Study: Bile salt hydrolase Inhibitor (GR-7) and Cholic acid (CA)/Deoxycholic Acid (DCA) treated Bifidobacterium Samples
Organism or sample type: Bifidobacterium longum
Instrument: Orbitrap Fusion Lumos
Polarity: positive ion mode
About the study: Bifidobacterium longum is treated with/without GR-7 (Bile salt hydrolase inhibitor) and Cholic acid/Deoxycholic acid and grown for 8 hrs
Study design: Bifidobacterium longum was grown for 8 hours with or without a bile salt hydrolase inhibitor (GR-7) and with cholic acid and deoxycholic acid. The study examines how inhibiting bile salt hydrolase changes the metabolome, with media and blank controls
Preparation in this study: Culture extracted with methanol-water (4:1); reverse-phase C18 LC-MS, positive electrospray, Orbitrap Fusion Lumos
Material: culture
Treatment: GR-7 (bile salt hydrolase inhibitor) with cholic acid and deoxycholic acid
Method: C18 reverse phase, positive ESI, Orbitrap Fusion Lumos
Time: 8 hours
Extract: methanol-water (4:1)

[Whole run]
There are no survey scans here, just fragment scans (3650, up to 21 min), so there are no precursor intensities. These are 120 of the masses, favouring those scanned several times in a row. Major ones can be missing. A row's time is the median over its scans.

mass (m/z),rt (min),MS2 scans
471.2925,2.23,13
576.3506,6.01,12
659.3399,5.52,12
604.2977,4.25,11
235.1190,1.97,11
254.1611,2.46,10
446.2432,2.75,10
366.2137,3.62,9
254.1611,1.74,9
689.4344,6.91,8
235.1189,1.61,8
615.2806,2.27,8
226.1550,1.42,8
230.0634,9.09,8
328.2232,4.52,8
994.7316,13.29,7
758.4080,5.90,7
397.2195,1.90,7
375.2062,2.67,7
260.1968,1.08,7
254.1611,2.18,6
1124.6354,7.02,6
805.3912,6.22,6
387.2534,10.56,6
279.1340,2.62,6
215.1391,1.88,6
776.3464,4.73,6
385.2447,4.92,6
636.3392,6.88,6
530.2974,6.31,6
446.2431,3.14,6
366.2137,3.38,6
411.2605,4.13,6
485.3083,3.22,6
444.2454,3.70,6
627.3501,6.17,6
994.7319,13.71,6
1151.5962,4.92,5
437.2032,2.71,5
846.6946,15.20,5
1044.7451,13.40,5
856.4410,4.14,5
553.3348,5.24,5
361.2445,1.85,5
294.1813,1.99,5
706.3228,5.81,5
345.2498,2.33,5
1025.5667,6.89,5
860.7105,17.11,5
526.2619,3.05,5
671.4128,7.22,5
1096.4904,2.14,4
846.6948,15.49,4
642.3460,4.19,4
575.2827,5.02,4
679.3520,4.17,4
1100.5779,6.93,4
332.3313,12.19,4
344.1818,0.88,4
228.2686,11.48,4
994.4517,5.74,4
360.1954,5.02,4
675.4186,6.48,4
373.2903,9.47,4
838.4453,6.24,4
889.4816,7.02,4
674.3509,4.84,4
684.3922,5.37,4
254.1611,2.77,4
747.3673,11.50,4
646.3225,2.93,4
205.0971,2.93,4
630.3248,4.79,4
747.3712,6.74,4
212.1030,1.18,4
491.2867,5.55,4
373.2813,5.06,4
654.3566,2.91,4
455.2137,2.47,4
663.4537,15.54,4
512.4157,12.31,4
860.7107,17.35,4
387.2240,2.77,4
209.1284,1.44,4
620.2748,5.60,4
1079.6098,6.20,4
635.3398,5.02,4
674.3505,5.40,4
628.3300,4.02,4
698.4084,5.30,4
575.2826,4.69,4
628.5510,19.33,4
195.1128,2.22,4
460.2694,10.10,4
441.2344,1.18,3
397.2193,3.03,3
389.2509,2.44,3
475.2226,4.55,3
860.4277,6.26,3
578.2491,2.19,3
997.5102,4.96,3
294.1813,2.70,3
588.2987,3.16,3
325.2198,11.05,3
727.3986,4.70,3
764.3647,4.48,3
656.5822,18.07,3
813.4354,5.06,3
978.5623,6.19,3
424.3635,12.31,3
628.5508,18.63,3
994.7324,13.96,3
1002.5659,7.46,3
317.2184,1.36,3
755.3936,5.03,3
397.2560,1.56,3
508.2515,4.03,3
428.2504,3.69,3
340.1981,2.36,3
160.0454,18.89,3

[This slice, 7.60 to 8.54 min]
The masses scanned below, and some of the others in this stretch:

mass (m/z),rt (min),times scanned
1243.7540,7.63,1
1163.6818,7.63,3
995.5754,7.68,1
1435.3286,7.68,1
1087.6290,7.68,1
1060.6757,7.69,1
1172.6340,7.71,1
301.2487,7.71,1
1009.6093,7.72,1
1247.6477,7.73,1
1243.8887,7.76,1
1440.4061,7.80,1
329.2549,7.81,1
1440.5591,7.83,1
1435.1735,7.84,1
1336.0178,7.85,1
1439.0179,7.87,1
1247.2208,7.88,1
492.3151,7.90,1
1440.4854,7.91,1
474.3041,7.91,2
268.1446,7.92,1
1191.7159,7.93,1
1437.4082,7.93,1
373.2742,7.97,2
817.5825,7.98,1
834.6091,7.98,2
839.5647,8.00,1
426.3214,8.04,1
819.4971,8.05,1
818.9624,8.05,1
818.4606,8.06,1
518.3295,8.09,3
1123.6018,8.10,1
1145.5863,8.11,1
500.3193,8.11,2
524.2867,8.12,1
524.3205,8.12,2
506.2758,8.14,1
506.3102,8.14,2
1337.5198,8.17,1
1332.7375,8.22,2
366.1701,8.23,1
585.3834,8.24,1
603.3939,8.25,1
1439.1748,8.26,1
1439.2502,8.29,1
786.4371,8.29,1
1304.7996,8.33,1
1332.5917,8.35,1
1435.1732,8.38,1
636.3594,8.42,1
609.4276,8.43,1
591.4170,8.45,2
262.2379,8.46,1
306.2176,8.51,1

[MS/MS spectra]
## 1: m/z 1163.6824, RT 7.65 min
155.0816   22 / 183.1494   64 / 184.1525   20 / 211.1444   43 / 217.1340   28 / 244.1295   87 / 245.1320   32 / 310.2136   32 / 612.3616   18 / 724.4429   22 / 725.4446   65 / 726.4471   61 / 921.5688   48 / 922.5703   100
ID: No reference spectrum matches. No confident formula. Small ions: 155.0816 C7H11N2O2+.

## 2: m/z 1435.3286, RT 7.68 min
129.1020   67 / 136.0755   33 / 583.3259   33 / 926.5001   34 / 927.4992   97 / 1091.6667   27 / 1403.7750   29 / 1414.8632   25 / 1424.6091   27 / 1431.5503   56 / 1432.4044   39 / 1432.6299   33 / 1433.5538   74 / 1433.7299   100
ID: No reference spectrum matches. No confident formula. Small ions: 136.0755 C8H10NO+, 129.1020 C6H13N2O+. Commonly read as 136.0755 (tyrosine immonium), though other structures fit.

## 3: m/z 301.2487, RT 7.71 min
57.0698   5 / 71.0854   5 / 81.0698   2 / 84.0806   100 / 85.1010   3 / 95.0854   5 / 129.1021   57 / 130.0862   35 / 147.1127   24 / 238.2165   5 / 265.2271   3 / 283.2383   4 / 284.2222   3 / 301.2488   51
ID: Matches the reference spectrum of Lys-C10:0. Formula C16H32N2O3, ion [M+H]+, structure C(=O)(O)C(CCCCN)NC(=O)CCCCCCCCC. The isomer C10:0 N-Acyl Lysine (CCCCCCCCCC(=O)NCCCCC(N)C(=O)O) fits about as well.
Peaks: 57.0698: C4H9+; 71.0854: C5H11+; 81.0698: C6H9+; 84.0806: C5H10N+; 85.1010: C6H13+; 95.0854: C7H11+; 129.1021: C6H13N2O+ (C10H20O2 lost); 130.0862: C6H12NO2+ (C10H21NO lost); 147.1127: C6H15N2O2+ (C10H18O lost); 238.2165: C15H28NO+ (CH5NO2 lost); 265.2271: C16H29N2O+ (2 H2O lost); 283.2383: C16H31N2O2+ (H2O lost); 284.2222: C16H30NO3+ (NH3 lost); 301.2488: C16H33N2O3+ (precursor)

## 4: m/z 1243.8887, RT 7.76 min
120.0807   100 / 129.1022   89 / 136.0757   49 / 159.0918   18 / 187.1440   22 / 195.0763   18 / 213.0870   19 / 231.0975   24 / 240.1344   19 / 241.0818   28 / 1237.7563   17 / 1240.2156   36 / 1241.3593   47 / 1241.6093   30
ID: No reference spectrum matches. No confident formula. Small ions: 159.0918 C10H11N2+, 136.0757 C8H10NO+, 129.1022 C6H13N2O+, 120.0807 C8H10N+. Commonly read as 159.0918 (tryptophan immonium), 136.0757 (tyrosine immonium), 120.0807 (phenylalanine immonium), though other structures fit.

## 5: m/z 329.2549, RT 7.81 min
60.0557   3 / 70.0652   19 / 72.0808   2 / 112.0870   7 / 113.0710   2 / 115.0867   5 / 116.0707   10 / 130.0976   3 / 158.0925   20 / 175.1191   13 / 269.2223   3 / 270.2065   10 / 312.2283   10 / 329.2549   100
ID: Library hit: C10:0 N-Acyl Arginine; C16H32N4O3; [M+H]+; N(C(=O)CCCCCCCCC)C(CCCN=C(N)N)C(=O)O.
Peaks: 70.0652: C4H8N+; 72.0808: C4H10N+; 112.0870: C5H10N3+; 113.0710: C5H9N2O+; 115.0867: C5H11N2O+; 116.0707: C5H10NO2+; 130.0976: C5H12N3O+ (C11H21NO2 lost); 158.0925: C6H12N3O2+ (*C(CCCN=C(N)N)C(=O)O); 175.1191: C6H15N4O2+ (*NC(CCCN=C(N)N)C(=O)O); 269.2223: C15H29N2O2+ (CH4N2O lost); 270.2065: C15H28NO3+ (*CCCC(NC(=O)CCCCCCCCC)C(=O)O); 312.2283: C16H30N3O3+ (NH3 lost); 329.2549: C16H33N4O3+ (precursor)

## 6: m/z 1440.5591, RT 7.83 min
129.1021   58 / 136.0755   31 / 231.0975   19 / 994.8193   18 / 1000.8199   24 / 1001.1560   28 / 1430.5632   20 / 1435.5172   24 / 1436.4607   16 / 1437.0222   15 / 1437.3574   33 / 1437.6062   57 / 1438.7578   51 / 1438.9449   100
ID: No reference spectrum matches. No confident formula. Small ions: 136.0755 C8H10NO+, 129.1021 C6H13N2O+. Commonly read as 136.0755 (tyrosine immonium), though other structures fit.

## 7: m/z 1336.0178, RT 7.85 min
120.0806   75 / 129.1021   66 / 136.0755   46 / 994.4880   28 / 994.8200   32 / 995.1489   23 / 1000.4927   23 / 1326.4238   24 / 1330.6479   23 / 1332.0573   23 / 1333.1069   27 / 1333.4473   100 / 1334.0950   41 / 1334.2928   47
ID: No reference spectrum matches. No confident formula. Small ions: 136.0755 C8H10NO+, 129.1021 C6H13N2O+, 120.0806 C8H10N+. Commonly read as 136.0755 (tyrosine immonium), 120.0806 (phenylalanine immonium), though other structures fit.

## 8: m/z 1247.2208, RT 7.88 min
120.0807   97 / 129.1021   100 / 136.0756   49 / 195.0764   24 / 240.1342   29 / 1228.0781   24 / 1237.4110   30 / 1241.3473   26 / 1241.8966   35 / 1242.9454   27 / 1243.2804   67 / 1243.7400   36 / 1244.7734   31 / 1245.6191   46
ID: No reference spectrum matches. No confident formula. Small ions: 136.0756 C8H10NO+, 129.1021 C6H13N2O+, 120.0807 C8H10N+. Commonly read as 136.0756 (tyrosine immonium), 120.0807 (phenylalanine immonium), though other structures fit.

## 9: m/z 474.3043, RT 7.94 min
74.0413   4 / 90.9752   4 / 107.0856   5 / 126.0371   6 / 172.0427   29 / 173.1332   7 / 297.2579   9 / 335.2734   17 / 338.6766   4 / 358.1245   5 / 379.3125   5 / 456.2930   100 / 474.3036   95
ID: Ion formula probably C28H44NO3S+. Another ion of the same compound would help confirm this. (p = 0.59).
Peaks: 107.0856: C8H11+; 126.0371: C6H8NS+; 172.0427: C7H10NO2S+; 173.1332: C13H17+; 297.2579: C22H33+ (C6H11NO3S lost); 335.2734: C25H35+ (C3H9NO3S lost); 456.2930: C28H42NO2S+ (H2O lost); 474.3036: C28H44NO3S+ (precursor)

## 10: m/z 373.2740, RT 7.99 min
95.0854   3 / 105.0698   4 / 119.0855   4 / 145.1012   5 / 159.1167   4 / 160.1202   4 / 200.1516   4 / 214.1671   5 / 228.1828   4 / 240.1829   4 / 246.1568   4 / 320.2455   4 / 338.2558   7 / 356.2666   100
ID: The ion is C24H37O3+. Much of the strong signal is not assigned to this ion.

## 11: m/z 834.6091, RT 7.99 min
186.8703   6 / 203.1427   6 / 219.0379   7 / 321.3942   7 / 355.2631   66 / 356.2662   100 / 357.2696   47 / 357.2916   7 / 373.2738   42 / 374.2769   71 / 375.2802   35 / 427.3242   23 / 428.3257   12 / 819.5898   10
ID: Ion formula probably C48H84NO10+.

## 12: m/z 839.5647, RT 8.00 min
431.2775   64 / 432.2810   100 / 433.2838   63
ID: The ion is C48H80NaO10+. (p = 0.99).
Peaks: 431.2775: C24H40NaO5+; 432.2810: C33H36+•

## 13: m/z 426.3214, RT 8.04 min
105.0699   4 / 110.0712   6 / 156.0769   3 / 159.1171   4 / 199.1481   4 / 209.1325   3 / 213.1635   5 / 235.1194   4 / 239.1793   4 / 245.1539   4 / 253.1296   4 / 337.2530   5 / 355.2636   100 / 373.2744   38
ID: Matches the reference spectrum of cholic acid. Formula C24H40O5, ion [M+NH4]+, structure CC(CCC(=O)O)C1CCC2C3C(O)CC4CC(O)CCC4(C)C3CC(O)C12C.
Peaks: 105.0699: C8H9+; 159.1171: C12H15+; 199.1481: C15H19+; 209.1325: C16H17+; 213.1635: C16H21+; 337.2530: C24H33O+; 355.2636: C24H35O2+; 373.2744: C24H37O3+ (2 H2O + NH3 lost)

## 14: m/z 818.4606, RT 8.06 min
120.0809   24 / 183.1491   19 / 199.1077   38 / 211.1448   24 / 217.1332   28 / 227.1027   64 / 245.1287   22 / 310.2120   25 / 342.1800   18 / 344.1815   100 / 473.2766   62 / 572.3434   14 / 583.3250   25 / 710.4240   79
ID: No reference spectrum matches. No confident formula. Small ions: 120.0809 C8H10N+. Commonly read as 120.0809 (phenylalanine immonium), though other structures fit.

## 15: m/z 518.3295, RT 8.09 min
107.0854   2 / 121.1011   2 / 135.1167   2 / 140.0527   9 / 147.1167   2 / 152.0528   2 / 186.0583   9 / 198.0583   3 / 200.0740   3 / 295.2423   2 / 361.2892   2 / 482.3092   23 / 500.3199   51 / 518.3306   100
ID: Ion formula probably C30H48NO4S+. (p = 0.81).
Peaks: 135.1167: C10H15+; 140.0527: C7H10NS+; 152.0528: C8H10NS+; 186.0583: C8H12NO2S+; 198.0583: C9H12NO2S+; 200.0740: C9H14NO2S+; 482.3092: C30H44NO2S+ (2 H2O lost); 500.3199: C30H46NO3S+ (H2O lost); 518.3306: C30H48NO4S+ (precursor)

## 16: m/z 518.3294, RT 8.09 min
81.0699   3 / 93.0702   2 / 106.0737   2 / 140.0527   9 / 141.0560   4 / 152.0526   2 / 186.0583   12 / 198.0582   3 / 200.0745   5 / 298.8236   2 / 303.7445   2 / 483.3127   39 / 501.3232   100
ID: Ion formula probably C30H48NO4S+. This scan alone may not settle the call.

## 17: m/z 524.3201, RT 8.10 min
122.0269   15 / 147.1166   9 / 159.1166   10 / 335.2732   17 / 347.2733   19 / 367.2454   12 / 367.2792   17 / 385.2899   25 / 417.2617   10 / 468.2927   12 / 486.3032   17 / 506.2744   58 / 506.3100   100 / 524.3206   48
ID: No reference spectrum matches. No confident formula. Neutral losses: H2O to 506.3100. Small ions: 159.1166 C12H15+, 147.1166 C11H15+.

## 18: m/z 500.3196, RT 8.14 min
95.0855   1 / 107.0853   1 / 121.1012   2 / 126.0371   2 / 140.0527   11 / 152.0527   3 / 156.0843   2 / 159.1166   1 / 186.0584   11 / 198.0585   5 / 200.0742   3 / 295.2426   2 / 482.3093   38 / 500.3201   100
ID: Ion formula probably C30H46NO3S+. Another ion of the same compound would help confirm this. (p = 0.79).
Peaks: 121.1012: C9H13+; 126.0371: C6H8NS+; 140.0527: C7H10NS+; 152.0527: C8H10NS+; 156.0843: C8H14NS+; 186.0584: C8H12NO2S+; 198.0585: C9H12NO2S+; 200.0742: C9H14NO2S+; 295.2426: C22H31+; 482.3093: C30H44NO2S+ (H2O lost); 500.3201: C30H46NO3S+ (precursor)

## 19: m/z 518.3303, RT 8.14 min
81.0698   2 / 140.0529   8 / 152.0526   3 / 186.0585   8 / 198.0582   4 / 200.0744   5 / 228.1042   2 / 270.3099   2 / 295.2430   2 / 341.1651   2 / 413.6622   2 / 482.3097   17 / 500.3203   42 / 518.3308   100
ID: C30H48NO4S+; most likely C30H47NO4S as [M+H]+. No structure assigned. (p = 0.74).
Peaks: 81.0698: C6H9+; 140.0529: C7H10NS+; 152.0526: C8H10NS+; 186.0585: C8H12NO2S+; 198.0582: C9H12NO2S+; 200.0744: C9H14NO2S+; 228.1042: C11H18NO2S+; 482.3097: C30H44NO2S+ (2 H2O lost); 500.3203: C30H46NO3S+ (H2O lost); 518.3308: C30H48NO4S+ (precursor)

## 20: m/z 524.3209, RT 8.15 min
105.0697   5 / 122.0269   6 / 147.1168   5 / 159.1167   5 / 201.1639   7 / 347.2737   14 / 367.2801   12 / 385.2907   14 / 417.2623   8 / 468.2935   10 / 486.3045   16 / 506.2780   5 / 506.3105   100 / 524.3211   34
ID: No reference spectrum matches. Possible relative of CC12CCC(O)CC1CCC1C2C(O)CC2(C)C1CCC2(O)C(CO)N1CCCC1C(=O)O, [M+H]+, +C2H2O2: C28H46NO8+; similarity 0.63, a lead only. No confident formula. Neutral losses: H2O to 506.3105. Small ions: 105.0697 C8H9+.

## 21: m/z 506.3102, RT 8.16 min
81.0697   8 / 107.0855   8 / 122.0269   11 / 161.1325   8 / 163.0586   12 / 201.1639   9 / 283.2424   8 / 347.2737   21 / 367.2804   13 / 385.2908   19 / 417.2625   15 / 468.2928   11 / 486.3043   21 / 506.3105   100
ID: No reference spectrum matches. No confident formula. Neutral losses: HF to 486.3043. Small ions: 161.1325 C12H17+, 107.0855 C8H11+, 81.0697 C6H9+.

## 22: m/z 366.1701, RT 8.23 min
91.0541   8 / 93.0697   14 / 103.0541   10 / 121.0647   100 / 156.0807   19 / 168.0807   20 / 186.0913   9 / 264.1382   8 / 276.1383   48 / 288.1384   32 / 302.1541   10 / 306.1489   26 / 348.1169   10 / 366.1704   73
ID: The ion is C22H24NO4+. (p = 0.95).
Peaks: 91.0541: C7H7+; 93.0697: C7H9+; 103.0541: C8H7+; 121.0647: C8H9O+; 156.0807: C11H10N+; 168.0807: C12H10N+ (C10H14O4 lost); 186.0913: C12H12NO+ (C10H12O3 lost); 264.1382: C18H18NO+ (C4H6O3 lost); 276.1383: C19H18NO+ (C3H6O3 lost); 288.1384: C20H18NO+ (C2H6O3 lost); 302.1541: C21H20NO+ (CH2O2 + H2O lost); 306.1489: C20H20NO2+ (C2H4O2 lost); 366.1704: C22H24NO4+ (precursor)

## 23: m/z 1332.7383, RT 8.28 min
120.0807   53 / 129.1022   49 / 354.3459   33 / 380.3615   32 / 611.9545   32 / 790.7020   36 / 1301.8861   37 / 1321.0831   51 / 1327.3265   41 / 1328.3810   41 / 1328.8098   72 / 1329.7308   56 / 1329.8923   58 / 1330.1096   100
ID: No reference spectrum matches. No confident formula. Small ions: 129.1022 C6H13N2O+, 120.0807 C8H10N+. Commonly read as 120.0807 (phenylalanine immonium), though other structures fit.

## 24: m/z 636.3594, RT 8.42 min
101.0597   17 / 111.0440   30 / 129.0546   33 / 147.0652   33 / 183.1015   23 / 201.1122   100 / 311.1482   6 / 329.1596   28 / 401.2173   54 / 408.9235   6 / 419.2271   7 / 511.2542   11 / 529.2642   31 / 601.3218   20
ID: C30H54NO13+; most likely C30H50O13 as [M+NH4]+. No structure assigned. (p = 0.93).
Structure candidates for C30H50O13 [M+NH4]+, most likely first: O=C(O)CCCCC(=O)OCCCCOC(=O)CCCCC(=O)OCCCCOC(=O)CCCCC(=O)OCCCCO (in silico) 0.19; something else 0.81
Peaks: 101.0597: C5H9O2+; 111.0440: C6H7O2+; 129.0546: C6H9O3+; 147.0652: C6H11O4+; 183.1015: C10H15O3+; 201.1122: C10H17O4+; 311.1482: C16H23O6+; 329.1596: C16H25O7+; 401.2173: C20H33O8+; 419.2271: C20H35O9+; 601.3218: C30H49O12+ (H2O + NH3 lost)

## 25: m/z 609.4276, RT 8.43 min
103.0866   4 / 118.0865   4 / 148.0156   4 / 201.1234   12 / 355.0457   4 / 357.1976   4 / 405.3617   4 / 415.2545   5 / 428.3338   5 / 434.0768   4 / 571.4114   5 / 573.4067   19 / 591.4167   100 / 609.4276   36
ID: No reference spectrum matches. No confident formula. Neutral losses: H2O to 591.4167, 2 H2O to 573.4067.

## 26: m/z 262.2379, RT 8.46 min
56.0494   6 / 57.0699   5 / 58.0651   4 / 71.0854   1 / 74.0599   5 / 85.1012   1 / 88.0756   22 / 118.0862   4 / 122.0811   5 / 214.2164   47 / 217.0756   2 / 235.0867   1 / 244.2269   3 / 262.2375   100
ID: The ion is C14H32NO3+. (p = 0.98).
Peaks: 56.0494: C3H6N+; 57.0699: C4H9+; 58.0651: C3H8N+; 74.0599: C3H8NO+ (C11H24O2 lost); 88.0756: C4H10NO+ (C10H22O2 lost); 118.0862: C5H12NO2+ (C9H20O lost); 122.0811: C4H12NO3+ (C10H20 lost); 214.2164: C13H28NO+ (CH4O2 lost); 244.2269: C14H30NO2+ (H2O lost); 262.2375: C14H32NO3+ (precursor)

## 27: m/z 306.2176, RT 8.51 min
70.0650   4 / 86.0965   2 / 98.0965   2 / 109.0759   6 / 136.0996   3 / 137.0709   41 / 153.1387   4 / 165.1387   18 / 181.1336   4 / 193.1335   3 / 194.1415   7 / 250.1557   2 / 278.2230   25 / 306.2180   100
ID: Ion formula probably C17H28N3O2+. (p = 0.68).
Peaks: 70.0650: C4H8N+; 98.0965: C6H12N+; 109.0759: C6H9N2+ (C11H19NO2 lost); 137.0709: C7H9N2O+ (C10H19NO lost); 153.1387: C9H17N2+ (C8H11NO2 lost); 165.1387: C10H17N2+ (C7H11NO2 lost); 181.1336: C10H17N2O+ (C7H11NO lost); 193.1335: C11H17N2O+ (C6H11NO lost); 194.1415: C11H18N2O+•; 250.1557: C13H20N3O2+ (C4H8 lost); 278.2230: C16H28N3O+ (CO lost); 306.2180: C17H28N3O2+ (precursor)

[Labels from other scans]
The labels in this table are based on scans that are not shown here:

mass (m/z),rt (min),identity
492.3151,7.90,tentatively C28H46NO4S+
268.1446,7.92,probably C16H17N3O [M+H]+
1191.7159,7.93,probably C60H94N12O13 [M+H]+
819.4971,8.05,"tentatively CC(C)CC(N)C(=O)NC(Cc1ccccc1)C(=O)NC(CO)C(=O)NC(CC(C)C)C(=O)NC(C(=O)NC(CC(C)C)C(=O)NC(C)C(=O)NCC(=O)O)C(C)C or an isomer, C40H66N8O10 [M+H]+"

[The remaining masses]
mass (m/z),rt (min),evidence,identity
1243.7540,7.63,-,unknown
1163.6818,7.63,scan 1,unknown
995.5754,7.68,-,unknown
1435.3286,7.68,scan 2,unknown
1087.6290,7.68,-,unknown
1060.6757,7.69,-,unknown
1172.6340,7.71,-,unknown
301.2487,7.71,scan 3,"putatively Lys-C10:0 or an isomer, C16H32N2O3 [M+H]+"
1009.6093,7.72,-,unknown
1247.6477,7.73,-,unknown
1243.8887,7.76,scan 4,unknown
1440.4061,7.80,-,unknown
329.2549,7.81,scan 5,"putatively C10:0 N-Acyl Arginine, C16H32N4O3 [M+H]+"
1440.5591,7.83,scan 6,unknown
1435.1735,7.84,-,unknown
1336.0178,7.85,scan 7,unknown
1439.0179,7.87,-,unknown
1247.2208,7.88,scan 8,unknown
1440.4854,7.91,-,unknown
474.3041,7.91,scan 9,tentatively C28H44NO3S+
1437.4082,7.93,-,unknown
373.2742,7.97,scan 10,probably C24H37O3+ (the spectrum may be mixed)
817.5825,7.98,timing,probably [2M+H]+ of the molecule that gives 426.3214 (putatively cholic acid)
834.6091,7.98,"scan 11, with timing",probably [2M+NH4]+ of the molecule that gives 426.3214 (putatively cholic acid)
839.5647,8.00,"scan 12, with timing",probably [2M+Na]+ of the molecule that gives 426.3214 (putatively cholic acid)
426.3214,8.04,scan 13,"putatively cholic acid, C24H40O5 [M+NH4]+"
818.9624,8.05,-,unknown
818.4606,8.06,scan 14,unknown
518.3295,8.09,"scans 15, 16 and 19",probably C30H47NO4S [M+H]+
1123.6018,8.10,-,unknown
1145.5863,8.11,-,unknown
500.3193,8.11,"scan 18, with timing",probably [M+H-H2O]+ of the molecule that gives 518.3295 (C30H47NO4S)
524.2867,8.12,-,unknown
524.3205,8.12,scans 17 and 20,unknown
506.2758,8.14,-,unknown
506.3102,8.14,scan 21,unknown
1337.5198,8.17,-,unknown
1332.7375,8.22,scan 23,unknown
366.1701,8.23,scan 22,C22H24NO4+
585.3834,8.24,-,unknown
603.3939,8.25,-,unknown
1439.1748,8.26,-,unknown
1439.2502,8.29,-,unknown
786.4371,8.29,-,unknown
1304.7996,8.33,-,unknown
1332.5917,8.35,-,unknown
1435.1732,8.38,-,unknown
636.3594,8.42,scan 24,probably C30H50O13 [M+NH4]+
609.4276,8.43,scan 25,unknown
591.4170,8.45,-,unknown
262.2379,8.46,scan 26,C14H32NO3+
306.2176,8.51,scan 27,tentatively C17H28N3O2+

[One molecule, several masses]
- At 8.04 min, 4 masses probably come from one molecule, putatively cholic acid (C24H40O5): 426.3214 [M+NH4]+, 817.5825 [2M+H]+, 839.5647 [2M+Na]+ and 834.6091 [2M+NH4]+.
- At 8.09 min, 2 masses probably come from one molecule, C30H47NO4S: 518.3295 [M+H]+ and 500.3193 [M+H-H2O]+.